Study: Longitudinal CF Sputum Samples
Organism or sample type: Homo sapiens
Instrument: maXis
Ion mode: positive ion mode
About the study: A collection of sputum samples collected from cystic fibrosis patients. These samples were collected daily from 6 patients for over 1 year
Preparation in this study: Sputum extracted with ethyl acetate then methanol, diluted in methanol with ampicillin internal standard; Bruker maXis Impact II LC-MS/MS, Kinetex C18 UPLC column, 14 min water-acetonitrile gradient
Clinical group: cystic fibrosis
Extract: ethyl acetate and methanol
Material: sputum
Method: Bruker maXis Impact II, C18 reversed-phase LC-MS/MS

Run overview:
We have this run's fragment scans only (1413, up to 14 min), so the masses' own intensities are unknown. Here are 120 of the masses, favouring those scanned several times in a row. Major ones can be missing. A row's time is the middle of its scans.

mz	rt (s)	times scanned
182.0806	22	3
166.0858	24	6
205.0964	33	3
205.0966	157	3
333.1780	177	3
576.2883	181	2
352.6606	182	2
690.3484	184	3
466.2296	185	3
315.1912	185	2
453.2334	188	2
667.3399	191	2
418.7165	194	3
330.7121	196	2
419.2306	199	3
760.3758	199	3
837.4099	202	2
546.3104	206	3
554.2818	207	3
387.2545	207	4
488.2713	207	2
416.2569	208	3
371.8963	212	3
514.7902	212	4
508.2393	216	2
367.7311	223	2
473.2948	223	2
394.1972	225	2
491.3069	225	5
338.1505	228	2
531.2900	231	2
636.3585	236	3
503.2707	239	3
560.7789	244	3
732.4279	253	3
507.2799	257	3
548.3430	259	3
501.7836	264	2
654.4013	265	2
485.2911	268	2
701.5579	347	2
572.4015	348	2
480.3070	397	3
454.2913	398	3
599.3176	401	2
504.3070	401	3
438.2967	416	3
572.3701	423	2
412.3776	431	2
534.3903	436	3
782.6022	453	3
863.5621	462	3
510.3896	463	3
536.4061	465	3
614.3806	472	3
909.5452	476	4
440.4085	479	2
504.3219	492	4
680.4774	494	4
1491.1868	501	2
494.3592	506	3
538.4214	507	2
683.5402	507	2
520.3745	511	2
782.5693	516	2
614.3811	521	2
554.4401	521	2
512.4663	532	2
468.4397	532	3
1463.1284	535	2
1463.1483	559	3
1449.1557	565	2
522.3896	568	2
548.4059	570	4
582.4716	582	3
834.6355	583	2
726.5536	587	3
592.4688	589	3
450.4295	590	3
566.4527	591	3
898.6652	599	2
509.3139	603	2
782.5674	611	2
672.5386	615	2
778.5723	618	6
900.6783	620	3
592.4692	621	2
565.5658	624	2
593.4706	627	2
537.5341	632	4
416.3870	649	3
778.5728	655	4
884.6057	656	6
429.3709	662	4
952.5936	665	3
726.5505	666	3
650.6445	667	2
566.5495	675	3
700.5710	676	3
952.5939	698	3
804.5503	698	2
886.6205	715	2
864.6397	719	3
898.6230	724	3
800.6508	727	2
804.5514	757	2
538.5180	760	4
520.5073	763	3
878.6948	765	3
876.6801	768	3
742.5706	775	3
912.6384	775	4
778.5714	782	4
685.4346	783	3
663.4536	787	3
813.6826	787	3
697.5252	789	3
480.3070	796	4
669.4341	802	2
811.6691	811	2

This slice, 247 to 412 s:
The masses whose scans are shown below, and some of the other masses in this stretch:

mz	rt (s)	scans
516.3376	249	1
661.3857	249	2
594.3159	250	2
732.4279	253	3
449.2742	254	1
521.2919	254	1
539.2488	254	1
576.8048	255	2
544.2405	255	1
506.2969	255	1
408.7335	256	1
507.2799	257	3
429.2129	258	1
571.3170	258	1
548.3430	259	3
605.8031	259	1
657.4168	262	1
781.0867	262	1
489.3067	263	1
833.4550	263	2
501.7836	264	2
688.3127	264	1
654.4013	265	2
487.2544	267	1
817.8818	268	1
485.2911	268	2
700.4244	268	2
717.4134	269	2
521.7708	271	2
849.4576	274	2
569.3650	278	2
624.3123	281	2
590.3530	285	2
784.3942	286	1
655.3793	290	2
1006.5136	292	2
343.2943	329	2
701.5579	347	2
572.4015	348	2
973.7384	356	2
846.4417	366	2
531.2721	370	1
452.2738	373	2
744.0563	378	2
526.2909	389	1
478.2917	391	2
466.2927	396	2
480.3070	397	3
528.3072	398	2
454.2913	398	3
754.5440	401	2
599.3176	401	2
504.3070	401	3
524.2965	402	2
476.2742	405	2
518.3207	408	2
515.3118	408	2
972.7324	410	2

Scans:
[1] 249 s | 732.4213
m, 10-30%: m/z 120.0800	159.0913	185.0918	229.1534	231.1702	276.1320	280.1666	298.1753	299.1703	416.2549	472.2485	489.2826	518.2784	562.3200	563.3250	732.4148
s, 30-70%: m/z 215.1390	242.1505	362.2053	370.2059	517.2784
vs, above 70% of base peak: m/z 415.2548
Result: By mass alone: 159.0913 C10H11N2+, 120.0800 C8H10N+. Commonly read as 120.0800 (phenylalanine immonium), though other structures fit.

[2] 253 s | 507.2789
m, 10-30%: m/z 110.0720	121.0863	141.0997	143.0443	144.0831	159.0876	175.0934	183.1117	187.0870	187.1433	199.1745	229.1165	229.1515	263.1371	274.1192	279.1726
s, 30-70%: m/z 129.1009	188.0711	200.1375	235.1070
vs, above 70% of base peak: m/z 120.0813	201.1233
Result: Likely formula C25H38N4O7 ([M+H]+, ion C25H39N4O7+). This scan alone may not settle the call.
Peaks: 120.0813 = C8H10N+; 129.1009 = C6H13N2O+; 143.0443 = C5H7N2O3+; 159.0876 = C5H11N4O2+; 183.1117 = C9H15N2O2+; 187.0870 = C11H11N2O+; 187.1433 = C9H19N2O2+; 188.0711 = C11H10NO2+; 201.1233 = C9H17N2O3+; 235.1070 = C12H15N2O3+; 274.1192 = C16H18O4+•

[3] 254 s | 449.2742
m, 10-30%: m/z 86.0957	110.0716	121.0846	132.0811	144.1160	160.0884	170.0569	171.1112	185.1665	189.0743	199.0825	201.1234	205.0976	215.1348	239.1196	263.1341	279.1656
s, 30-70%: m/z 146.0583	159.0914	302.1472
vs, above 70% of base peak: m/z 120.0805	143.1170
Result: Ion formula probably C23H37N4O5+. This scan alone may not settle the call.
Peaks: 86.0957 = C5H12N+; 110.0716 = C5H8N3+; 120.0805 = C8H10N+; 132.0811 = C9H10N+; 143.1170 = C7H15N2O+; 146.0583 = C7H6N4+•; 159.0914 = C10H11N2+; 160.0884 = C11H12O+•; 170.0569 = C8H10O4+•; 199.0825 = C7H11N4O3+; 201.1234 = C9H17N2O3+; 205.0976 = C11H13N2O2+; 263.1341 = C9H19N4O5+ (C14H18 lost); 279.1656 = C10H23N4O5+ (C13H14 lost)

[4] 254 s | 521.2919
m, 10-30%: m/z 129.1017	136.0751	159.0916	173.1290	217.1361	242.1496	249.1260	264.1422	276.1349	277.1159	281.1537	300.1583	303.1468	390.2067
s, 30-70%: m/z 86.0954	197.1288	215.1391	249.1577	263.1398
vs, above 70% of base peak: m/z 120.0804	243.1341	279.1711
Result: By mass alone: 159.0916 C10H11N2+, 136.0751 C8H10NO+, 129.1017 C6H13N2O+, 120.0804 C8H10N+. Commonly read as 159.0916 (tryptophan immonium), 136.0751 (tyrosine immonium), 120.0804 (phenylalanine immonium), though other structures fit.

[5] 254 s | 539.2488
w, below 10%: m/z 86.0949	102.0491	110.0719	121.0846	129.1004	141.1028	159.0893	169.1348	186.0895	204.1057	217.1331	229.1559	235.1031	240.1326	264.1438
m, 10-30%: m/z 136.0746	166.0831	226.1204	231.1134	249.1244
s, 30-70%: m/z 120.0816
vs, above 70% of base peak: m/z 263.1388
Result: Ion formula probably C28H35N4O7+.
Peaks: 110.0719 = C5H8N3+; 136.0746 = C8H10NO+; 141.1028 = C7H13N2O+; 217.1331 = C13H17N2O+; 235.1031 = C7H15N4O5+; 249.1244 = C16H15N3+•; 263.1388 = C14H19N2O3+

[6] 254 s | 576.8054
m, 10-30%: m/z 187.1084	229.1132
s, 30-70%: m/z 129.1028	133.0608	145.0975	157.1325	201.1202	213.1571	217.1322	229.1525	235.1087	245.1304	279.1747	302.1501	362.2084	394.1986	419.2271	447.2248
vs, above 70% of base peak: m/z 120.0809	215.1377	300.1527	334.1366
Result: By mass alone: 120.0809 C8H10N+. Commonly read as 120.0809 (phenylalanine immonium), though other structures fit.

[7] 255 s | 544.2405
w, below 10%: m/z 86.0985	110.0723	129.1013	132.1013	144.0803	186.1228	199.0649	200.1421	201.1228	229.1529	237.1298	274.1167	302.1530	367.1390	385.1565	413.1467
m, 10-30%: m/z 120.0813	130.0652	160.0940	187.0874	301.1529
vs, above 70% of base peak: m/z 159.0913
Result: Likely formula C26H33N5O8 ([M+H]+, ion C26H34N5O8+).
Peaks: 120.0813 = C8H10N+; 129.1013 = C6H13N2O+; 130.0652 = C9H8N+; 132.1013 = C6H14NO2+; 144.0803 = C10H10N+; 159.0913 = C10H11N2+; 186.1228 = C8H16N3O2+; 200.1421 = C14H18N+; 201.1228 = C9H17N2O3+; 302.1530 = C21H20NO+

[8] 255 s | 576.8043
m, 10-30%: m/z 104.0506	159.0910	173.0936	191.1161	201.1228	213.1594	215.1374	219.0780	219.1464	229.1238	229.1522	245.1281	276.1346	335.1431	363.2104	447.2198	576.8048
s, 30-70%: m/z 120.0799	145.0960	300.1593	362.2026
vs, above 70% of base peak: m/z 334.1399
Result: By mass alone: 159.0910 C10H11N2+, 120.0799 C8H10N+. Commonly read as 159.0910 (tryptophan immonium), 120.0799 (phenylalanine immonium), though other structures fit.

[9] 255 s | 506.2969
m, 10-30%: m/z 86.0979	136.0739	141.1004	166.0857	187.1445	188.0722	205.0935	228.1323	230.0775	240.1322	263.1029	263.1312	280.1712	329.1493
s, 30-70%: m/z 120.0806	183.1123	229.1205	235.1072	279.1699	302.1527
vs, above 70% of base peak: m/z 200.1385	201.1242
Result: Ion formula probably C25H40N5O6+. This scan alone may not settle the call.
Peaks: 120.0806 = C8H10N+; 136.0739 = C6H8N4+•; 166.0857 = C9H12NO2+; 183.1123 = C9H15N2O2+; 187.1445 = C9H19N2O2+; 200.1385 = C9H18N3O2+; 205.0935 = C6H13N4O4+; 229.1205 = C13H15N3O+•; 235.1072 = C12H15N2O3+; 263.1029 = C13H15N2O4+; 279.1699 = C15H23N2O3+; 329.1493 = C18H21N2O4+ (C7H19N3O2 lost)

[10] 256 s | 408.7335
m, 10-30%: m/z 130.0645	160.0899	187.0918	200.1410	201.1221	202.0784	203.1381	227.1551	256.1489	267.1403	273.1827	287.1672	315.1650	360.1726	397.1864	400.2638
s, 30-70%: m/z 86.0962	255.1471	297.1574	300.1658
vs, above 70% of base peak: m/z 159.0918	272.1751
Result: By mass alone: 159.0918 C10H11N2+, 130.0645 C9H8N+, 86.0962 C5H12N+. Commonly read as 159.0918 (tryptophan immonium), 130.0645 (indole methylene), 86.0962 (leucine or isoleucine immonium), though other structures fit.

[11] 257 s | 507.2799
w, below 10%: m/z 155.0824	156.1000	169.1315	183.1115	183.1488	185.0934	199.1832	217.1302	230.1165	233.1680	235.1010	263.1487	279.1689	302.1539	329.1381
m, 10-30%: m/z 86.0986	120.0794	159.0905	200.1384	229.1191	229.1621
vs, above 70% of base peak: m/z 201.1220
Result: Likely formula C25H38N4O7 ([M+H]+, ion C25H39N4O7+).
Peaks: 159.0905 = C10H11N2+; 183.1115 = C9H15N2O2+; 183.1488 = C10H19N2O+; 200.1384 = C9H18N3O2+; 201.1220 = C9H17N2O3+; 230.1165 = C14H16NO2+; 279.1689 = C15H23N2O3+; 329.1381 = C19H21O5+ (C6H18N4O2 lost)
Chance of each structure for C25H38N4O7 [M+H]+: CC(C)CC(NC(=O)C(NC(=O)C(N)CCC(=O)O)C(C)C)C(=O)NC(Cc1ccccc1)C(=O)O: 15%; CCC(C)C(NC(=O)C(NC(=O)C(N)CCC(=O)O)C(C)C)C(=O)NC(Cc1ccccc1)C(=O)O (in silico): 3%; none of these: 82%

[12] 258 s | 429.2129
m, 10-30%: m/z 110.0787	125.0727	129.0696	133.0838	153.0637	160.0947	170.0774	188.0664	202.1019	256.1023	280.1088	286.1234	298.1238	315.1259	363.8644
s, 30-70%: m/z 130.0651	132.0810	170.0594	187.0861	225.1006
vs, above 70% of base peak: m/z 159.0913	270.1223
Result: Ion formula probably C22H29N4O5+. This scan alone may not settle the call.
Peaks: 129.0696 = C10H9+; 130.0651 = C9H8N+; 132.0810 = C9H10N+; 159.0913 = C10H11N2+; 170.0594 = C11H8NO+; 170.0774 = C3H12N3O5+; 187.0861 = C11H11N2O+; 188.0664 = C6H10N3O4+; 270.1223 = C15H16N3O2+ (C7H13NO3 lost); 280.1088 = C18H16O3+•

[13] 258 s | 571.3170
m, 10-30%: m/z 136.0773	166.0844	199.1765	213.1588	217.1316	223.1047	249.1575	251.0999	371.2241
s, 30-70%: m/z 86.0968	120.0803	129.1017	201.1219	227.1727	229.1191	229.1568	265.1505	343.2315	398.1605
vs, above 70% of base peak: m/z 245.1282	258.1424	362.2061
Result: By mass alone: 129.1017 C6H13N2O+, 120.0803 C8H10N+, 86.0968 C5H12N+. Commonly read as 120.0803 (phenylalanine immonium), 86.0968 (leucine or isoleucine immonium), though other structures fit.

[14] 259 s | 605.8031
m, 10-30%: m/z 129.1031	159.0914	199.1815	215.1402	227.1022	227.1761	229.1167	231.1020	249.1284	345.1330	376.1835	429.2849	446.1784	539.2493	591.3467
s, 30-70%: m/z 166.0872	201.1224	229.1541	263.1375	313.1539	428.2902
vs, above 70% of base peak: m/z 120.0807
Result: By mass alone: 159.0914 C10H11N2+, 120.0807 C8H10N+. Commonly read as 159.0914 (tryptophan immonium), 120.0807 (phenylalanine immonium), though other structures fit.

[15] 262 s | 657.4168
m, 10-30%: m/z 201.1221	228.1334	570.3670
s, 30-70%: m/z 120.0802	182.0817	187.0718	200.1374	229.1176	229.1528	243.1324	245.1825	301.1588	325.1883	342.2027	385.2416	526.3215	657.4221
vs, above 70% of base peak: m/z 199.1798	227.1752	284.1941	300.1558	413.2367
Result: Likely formula C31H56N6O9 ([M+H]+, ion C31H57N6O9+).
Peaks: 120.0802 = C8H10N+; 182.0817 = C9H12NO3+; 199.1798 = C11H23N2O+; 201.1221 = C9H17N2O3+; 227.1752 = C12H23N2O2+; 228.1334 = C10H18N3O3+; 229.1176 = C10H17N2O4+; 284.1941 = C12H24N6O2+•; 385.2416 = C17H37O9+; 526.3215 = C25H44N5O7+ (C6H13NO2 lost); 657.4221 = precursor

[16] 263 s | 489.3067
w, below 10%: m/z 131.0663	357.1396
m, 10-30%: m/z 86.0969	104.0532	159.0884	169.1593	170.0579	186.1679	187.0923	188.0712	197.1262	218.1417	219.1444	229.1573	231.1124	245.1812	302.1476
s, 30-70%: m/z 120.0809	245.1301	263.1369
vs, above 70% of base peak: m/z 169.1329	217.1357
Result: Ion formula probably C26H41N4O5+. This spectrum alone may not be enough to confirm it.
Peaks: 86.0969 = C5H12N+; 120.0809 = C8H10N+; 169.1329 = C9H17N2O+; 169.1593 = C11H21O+; 219.1444 = C8H19N4O3+; 229.1573 = C16H21O+; 231.1124 = C13H15N2O2+

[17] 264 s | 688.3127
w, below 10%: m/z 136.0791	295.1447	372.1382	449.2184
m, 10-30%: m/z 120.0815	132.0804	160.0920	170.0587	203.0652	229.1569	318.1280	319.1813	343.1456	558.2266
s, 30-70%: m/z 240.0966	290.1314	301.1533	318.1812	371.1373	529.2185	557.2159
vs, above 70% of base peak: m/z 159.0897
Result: By mass alone: 132.0804 C9H10N+.

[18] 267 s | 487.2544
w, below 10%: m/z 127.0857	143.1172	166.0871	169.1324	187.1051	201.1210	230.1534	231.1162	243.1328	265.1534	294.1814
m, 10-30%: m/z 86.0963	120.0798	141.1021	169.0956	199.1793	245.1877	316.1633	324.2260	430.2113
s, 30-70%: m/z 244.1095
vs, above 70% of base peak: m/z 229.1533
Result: Likely formula C25H34N4O6 ([M+H]+, ion C25H35N4O6+). This scan alone may not settle the call.
Peaks: 86.0963 = C5H12N+; 120.0798 = C8H10N+; 127.0857 = C6H11N2O+; 141.1021 = C7H13N2O+; 143.1172 = C7H15N2O+; 169.1324 = C9H17N2O+; 199.1793 = C11H23N2O+; 229.1533 = C11H21N2O3+; 230.1534 = C15H20NO+; 231.1162 = C18H15+; 243.1328 = C11H19N2O4+; 244.1095 = C15H16O3+•; 245.1877 = C15H23N3+•; 265.1534 = C14H21N2O3+; 294.1814 = C15H24N3O3+ (C10H11NO3 lost); 316.1633 = C14H24N2O6+•

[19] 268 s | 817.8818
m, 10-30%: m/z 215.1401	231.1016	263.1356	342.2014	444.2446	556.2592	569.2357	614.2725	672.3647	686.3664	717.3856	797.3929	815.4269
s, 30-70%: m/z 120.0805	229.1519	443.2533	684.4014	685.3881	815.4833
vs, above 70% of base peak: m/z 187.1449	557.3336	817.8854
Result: By mass alone: 120.0805 C8H10N+. Commonly read as 120.0805 (phenylalanine immonium), though other structures fit.

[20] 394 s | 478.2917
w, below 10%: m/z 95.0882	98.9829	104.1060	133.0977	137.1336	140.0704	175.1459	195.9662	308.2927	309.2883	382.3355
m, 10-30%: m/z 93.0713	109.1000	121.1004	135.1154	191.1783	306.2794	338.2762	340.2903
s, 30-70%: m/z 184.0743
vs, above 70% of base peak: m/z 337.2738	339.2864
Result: Ion formula C23H45NO7P+; adduct and structure open.
Peaks: 98.9829 = H4O4P+; 104.1060 = C5H14NO+; 109.1000 = C8H13+; 121.1004 = C9H13+; 140.0704 = C7H10NO2+; 191.1783 = C14H23+; 306.2794 = C20H36NO+ (C3H9O6P lost); 337.2738 = C21H37O3+ (C2H8NO4P lost)

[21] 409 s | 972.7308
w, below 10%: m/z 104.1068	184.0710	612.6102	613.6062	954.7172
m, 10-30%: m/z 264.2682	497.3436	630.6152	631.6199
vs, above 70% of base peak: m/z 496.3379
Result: Lipid Hex2Cer 42:2;O2 (C54H101NO13, [M+H]+); chains and positions are not fixed.
Peaks: 104.1068 = C5H14NO+; 264.2682 = C18H34N+; 496.3379 = C28H48O7+•; 630.6152 = C42H80NO2+

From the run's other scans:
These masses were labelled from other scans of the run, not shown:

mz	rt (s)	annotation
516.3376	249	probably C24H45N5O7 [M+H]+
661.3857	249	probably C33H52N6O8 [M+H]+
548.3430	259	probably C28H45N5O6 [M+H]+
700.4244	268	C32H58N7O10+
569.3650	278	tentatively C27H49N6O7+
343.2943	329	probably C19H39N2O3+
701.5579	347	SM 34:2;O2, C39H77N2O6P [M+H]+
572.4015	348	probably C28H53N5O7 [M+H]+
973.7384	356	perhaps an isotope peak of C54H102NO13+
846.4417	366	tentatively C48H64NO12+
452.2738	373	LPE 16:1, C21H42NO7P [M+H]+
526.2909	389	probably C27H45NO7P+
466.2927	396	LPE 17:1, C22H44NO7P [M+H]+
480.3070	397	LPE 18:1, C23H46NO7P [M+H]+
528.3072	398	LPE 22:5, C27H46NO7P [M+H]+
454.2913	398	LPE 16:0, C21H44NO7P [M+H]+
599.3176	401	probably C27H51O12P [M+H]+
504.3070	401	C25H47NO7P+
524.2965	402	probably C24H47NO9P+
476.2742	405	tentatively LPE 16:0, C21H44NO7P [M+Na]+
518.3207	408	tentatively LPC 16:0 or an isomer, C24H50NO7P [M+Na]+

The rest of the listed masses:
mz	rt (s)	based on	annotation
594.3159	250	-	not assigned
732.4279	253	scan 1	not assigned
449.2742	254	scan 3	tentatively C23H37N4O5+
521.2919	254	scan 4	not assigned
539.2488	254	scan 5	tentatively C28H35N4O7+
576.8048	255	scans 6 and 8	not assigned
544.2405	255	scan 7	probably C26H33N5O8 [M+H]+
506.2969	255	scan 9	tentatively C25H40N5O6+
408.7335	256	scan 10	not assigned
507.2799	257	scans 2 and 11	probably C25H38N4O7 [M+H]+
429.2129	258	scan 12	tentatively C22H29N4O5+
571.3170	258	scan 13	not assigned
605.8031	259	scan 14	not assigned
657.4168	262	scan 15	probably C31H56N6O9 [M+H]+
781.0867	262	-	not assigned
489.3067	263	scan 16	tentatively C26H41N4O5+
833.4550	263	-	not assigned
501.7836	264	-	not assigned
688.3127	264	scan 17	not assigned
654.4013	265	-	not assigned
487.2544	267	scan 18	probably C25H34N4O6 [M+H]+
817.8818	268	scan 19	not assigned
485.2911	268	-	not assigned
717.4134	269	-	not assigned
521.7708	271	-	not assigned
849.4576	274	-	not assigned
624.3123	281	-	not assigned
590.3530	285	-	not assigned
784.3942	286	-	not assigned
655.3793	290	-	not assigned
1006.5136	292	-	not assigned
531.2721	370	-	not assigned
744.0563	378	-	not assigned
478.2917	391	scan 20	C23H45NO7P+
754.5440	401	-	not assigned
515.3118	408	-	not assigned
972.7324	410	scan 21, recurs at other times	Hex2Cer 42:2;O2, C54H101NO13 [M+H]+ (perhaps background, or a peak's tail)